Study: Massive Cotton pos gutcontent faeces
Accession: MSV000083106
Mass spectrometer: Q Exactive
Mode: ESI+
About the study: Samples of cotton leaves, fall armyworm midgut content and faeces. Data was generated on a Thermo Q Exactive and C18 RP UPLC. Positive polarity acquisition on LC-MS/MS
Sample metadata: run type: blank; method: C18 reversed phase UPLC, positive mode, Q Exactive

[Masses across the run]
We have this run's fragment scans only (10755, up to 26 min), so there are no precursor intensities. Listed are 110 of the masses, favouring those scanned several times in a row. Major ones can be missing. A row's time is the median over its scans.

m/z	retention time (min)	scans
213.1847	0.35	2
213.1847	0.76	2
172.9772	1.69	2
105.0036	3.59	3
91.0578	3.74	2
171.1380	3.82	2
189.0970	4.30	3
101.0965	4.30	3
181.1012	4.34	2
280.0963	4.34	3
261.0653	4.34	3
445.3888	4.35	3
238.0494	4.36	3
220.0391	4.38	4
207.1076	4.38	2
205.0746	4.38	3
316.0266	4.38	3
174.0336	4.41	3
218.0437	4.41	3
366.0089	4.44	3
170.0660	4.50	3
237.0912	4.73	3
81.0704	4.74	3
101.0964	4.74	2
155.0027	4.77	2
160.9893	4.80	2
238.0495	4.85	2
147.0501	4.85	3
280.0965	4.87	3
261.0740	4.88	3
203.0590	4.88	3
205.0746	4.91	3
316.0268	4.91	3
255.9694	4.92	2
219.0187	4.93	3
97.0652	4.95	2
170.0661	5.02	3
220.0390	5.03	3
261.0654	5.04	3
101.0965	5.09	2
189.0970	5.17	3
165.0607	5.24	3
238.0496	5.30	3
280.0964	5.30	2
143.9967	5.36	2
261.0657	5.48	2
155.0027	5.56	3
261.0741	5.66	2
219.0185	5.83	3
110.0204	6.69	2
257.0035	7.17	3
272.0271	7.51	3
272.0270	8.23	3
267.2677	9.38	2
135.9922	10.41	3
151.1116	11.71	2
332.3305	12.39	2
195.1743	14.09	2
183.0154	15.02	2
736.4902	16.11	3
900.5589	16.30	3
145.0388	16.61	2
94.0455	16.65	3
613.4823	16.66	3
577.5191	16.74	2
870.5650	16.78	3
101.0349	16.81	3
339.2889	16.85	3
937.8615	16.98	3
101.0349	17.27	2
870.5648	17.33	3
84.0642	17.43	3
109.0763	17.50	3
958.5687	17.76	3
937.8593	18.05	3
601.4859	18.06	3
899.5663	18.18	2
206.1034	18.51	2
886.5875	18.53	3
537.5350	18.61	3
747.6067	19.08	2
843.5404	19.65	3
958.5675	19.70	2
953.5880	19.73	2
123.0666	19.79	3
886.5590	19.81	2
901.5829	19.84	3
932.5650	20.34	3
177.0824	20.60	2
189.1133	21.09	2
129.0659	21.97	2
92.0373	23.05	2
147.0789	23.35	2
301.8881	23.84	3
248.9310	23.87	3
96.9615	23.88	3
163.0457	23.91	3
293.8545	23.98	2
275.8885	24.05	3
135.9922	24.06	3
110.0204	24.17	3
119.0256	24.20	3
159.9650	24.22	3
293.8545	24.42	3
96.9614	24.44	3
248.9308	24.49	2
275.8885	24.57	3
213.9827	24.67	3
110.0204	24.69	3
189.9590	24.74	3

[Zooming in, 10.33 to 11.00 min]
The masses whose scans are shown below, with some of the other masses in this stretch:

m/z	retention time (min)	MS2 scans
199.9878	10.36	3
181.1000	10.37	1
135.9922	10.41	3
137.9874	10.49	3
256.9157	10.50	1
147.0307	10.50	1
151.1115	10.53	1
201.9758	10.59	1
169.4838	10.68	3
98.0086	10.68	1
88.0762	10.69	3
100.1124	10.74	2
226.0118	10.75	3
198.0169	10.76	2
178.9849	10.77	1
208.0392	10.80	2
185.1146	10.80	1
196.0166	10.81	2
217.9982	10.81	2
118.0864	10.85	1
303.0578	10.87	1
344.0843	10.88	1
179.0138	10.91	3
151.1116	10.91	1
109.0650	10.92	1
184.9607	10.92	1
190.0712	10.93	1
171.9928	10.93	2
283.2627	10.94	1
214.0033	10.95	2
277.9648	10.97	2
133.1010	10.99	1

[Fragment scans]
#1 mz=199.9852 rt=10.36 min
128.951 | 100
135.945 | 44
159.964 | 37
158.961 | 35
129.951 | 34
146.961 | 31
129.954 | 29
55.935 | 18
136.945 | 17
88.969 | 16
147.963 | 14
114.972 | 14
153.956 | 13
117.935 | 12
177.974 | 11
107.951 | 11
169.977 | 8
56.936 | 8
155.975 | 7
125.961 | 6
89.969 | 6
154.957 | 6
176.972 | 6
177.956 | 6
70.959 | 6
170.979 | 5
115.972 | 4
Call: Likely inorganic or metal-containing ion. Confidence 0.80.

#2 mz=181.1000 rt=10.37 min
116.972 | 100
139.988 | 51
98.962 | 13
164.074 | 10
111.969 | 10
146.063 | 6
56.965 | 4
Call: Tentative composition C6H17N2O2S+. The call may need more than this one scan. Much of the strong signal is not assigned to this ion.

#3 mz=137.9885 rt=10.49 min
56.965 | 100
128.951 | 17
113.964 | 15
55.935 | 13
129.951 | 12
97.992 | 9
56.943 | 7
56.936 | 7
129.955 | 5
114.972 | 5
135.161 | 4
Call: Likely inorganic or metal-containing ion. Confidence 0.80.

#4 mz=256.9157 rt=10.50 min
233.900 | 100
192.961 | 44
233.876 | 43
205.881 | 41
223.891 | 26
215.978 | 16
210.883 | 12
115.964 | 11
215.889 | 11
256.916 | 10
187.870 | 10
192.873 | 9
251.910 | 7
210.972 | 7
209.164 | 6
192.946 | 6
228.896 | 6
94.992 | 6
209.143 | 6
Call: Likely inorganic or metal-containing ion. Confidence 0.80.

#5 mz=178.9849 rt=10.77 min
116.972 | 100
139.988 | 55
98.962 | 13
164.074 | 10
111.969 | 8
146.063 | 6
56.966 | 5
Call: Likely inorganic or metal-containing ion. Confidence 0.80.

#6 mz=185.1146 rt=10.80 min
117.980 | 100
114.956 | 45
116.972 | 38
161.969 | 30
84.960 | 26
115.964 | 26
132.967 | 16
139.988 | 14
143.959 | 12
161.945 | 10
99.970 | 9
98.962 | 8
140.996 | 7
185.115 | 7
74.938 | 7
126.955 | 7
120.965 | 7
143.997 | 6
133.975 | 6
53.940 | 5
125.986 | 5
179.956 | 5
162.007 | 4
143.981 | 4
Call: Likely inorganic or metal-containing ion. Confidence 0.80.

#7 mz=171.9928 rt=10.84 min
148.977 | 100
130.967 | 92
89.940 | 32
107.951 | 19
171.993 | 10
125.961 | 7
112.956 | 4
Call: Likely inorganic or metal-containing ion. Confidence 0.80.

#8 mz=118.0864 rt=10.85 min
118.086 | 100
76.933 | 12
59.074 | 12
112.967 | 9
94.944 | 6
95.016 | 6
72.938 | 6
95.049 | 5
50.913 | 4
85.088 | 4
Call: Tentative composition C5H12NO2+.

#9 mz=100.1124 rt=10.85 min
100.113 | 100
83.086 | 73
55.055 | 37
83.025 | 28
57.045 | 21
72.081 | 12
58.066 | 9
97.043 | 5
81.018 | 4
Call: Ion C6H14N+, likely [M+H]+ of C6H13N; structure open. Confidence 0.87. Class: Organonitrogen compounds.
Possible structures for C6H13N [M+H]+ (probability): Cyclohexylamine, NC1CCCCC1: 0.39; none of these: 0.61
Peak assignments: m/z 55.055 C4H7+ (C2H7N lost); m/z 58.066 C3H8N+ (C3H6 lost); m/z 72.081 C4H10N+ (C2H4 lost); m/z 83.086 C6H11+ (NH3 lost); m/z 100.113 C6H14N+ (precursor)

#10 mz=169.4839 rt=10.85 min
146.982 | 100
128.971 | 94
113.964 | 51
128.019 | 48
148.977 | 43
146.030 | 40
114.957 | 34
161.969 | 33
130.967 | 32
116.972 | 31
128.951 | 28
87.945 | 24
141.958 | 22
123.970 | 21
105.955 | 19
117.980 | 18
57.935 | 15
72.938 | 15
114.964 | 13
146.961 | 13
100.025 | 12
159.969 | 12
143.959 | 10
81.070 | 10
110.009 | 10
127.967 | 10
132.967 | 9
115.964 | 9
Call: Unassigned.

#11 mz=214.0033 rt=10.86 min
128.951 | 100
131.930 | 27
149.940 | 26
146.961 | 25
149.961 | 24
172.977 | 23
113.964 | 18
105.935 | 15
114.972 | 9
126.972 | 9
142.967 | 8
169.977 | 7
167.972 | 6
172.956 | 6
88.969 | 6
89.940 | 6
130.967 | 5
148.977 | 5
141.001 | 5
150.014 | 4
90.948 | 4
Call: Likely inorganic or metal-containing ion. Confidence 0.80.

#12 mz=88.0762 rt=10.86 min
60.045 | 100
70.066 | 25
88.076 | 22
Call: Ion C4H10NO+, likely [M+H]+ of C4H9NO; structure open. Confidence 0.78.
Possible structures for C4H9NO [M+H]+ (probability): N-ethylacetamide, CCNC(C)=O: 0.32; Butyramide, CCCC(N)=O: 0.08; none of these: 0.60
Peak assignments: m/z 60.045 C2H6NO+ (C2H4 lost); m/z 70.066 C4H8N+ (H2O lost); m/z 88.076 C4H10NO+ (precursor)

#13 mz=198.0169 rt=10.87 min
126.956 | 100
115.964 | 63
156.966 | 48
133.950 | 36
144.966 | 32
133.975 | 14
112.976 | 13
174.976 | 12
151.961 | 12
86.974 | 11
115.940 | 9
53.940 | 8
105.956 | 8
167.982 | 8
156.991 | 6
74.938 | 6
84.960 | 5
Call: Likely inorganic or metal-containing ion. Confidence 0.80.

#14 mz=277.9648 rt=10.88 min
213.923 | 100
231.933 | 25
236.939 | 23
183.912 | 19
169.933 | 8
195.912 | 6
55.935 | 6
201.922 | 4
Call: Likely inorganic or metal-containing ion. Confidence 0.80.

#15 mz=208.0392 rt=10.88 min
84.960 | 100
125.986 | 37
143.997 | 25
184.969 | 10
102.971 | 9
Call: Reads as calcium adduct ion (CaC7H10N3O2+). Confidence 0.66.

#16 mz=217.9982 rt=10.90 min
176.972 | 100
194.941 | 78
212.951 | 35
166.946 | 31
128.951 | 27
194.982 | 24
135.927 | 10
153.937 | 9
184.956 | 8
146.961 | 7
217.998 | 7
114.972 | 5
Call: Likely inorganic or metal-containing ion. Confidence 0.80.

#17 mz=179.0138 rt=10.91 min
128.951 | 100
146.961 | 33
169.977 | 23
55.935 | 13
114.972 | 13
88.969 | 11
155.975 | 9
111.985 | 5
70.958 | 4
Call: Likely inorganic or metal-containing ion. Confidence 0.80.

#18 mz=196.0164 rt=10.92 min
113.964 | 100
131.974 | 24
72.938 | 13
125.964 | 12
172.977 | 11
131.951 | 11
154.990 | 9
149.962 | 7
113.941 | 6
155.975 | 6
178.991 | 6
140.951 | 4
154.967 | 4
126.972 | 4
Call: Likely inorganic or metal-containing ion. Confidence 0.80.

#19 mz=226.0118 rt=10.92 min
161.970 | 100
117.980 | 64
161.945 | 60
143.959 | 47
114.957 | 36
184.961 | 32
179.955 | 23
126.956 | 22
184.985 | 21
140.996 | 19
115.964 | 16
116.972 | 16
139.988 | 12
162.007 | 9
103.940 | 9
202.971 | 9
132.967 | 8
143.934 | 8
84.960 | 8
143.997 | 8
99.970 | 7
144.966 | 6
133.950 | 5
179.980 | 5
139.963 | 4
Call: Likely inorganic or metal-containing ion. Confidence 0.80.

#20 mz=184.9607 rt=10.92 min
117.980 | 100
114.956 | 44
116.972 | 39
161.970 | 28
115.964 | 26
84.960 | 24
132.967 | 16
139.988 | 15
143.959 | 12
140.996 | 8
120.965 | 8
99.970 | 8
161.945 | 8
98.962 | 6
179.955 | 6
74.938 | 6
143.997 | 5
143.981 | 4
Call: Likely inorganic or metal-containing ion. Confidence 0.80.

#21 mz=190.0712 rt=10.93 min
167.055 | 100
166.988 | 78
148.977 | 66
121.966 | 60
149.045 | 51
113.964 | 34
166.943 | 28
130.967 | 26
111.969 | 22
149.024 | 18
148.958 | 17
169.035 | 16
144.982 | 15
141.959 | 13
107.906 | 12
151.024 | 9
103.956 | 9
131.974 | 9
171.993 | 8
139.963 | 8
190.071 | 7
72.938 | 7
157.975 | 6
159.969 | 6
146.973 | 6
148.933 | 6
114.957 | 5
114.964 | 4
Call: Reads as magnesium adduct ion (MgC9H12NO2+). Confidence 0.96.

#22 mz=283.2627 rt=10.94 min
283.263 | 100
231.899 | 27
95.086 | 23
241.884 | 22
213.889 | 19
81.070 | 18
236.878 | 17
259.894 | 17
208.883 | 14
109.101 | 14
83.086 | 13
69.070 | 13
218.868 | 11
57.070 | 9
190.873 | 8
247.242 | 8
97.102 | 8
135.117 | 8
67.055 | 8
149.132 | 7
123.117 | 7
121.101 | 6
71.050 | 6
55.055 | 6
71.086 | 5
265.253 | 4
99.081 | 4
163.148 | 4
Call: Tentative composition C18H35O2+. Confidence 0.76.
Peak assignments: m/z 55.055 C4H7+; m/z 57.070 C4H9+; m/z 67.055 C5H7+; m/z 69.070 C5H9+; m/z 71.050 C4H7O+; m/z 71.086 C5H11+; m/z 81.070 C6H9+; m/z 83.086 C6H11+; m/z 95.086 C7H11+; m/z 97.102 C7H13+; m/z 99.081 C6H11O+; m/z 109.101 C8H13+; m/z 121.101 C9H13+; m/z 123.117 C9H15+; m/z 135.117 C10H15+; m/z 149.132 C11H17+; m/z 265.253 C18H33O+ (H2O lost); m/z 283.263 C18H35O2+ (precursor)

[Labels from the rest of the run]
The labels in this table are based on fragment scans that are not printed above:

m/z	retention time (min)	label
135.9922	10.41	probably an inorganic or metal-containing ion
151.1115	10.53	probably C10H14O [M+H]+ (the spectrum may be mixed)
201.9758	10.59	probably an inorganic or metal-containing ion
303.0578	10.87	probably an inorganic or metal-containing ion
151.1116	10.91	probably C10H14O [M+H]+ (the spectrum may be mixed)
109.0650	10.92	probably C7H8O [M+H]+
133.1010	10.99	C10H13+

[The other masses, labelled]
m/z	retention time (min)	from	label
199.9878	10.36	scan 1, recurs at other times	probably an inorganic or metal-containing ion (perhaps background, or a peak's tail)
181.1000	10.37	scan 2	tentatively C6H17N2O2S+ (the spectrum may be mixed)
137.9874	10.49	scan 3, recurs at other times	probably an inorganic or metal-containing ion (perhaps background, or a peak's tail)
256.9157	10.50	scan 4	probably an inorganic or metal-containing ion
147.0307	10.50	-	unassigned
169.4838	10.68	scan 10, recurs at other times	unassigned (perhaps background, or a peak's tail)
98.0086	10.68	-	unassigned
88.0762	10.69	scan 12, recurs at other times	probably C4H9NO [M+H]+ (perhaps background, or a peak's tail)
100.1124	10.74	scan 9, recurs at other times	probably C6H13N [M+H]+ (perhaps background, or a peak's tail)
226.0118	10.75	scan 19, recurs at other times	probably an inorganic or metal-containing ion (perhaps background, or a peak's tail)
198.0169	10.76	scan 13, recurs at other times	probably an inorganic or metal-containing ion (perhaps background, or a peak's tail)
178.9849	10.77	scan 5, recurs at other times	probably an inorganic or metal-containing ion (perhaps background, or a peak's tail)
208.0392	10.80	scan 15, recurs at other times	probably a calcium adduct ion (perhaps background, or a peak's tail)
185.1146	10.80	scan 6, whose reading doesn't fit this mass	unassigned
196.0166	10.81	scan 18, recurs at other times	probably an inorganic or metal-containing ion (perhaps background, or a peak's tail)
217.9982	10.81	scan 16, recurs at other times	probably an inorganic or metal-containing ion (perhaps background, or a peak's tail)
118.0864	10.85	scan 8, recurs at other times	tentatively C5H12NO2+ (perhaps background, or a peak's tail)
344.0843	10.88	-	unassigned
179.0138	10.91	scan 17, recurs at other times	probably an inorganic or metal-containing ion (perhaps background, or a peak's tail)
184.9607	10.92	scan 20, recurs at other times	probably an inorganic or metal-containing ion (perhaps background, or a peak's tail)
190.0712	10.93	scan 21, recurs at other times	probably a magnesium adduct ion (perhaps background, or a peak's tail)
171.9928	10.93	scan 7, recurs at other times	probably an inorganic or metal-containing ion (perhaps background, or a peak's tail)
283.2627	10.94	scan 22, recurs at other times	tentatively C18H35O2+ (perhaps background, or a peak's tail)
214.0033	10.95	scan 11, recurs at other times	probably an inorganic or metal-containing ion (perhaps background, or a peak's tail)
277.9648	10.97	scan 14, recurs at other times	probably an inorganic or metal-containing ion (perhaps background, or a peak's tail)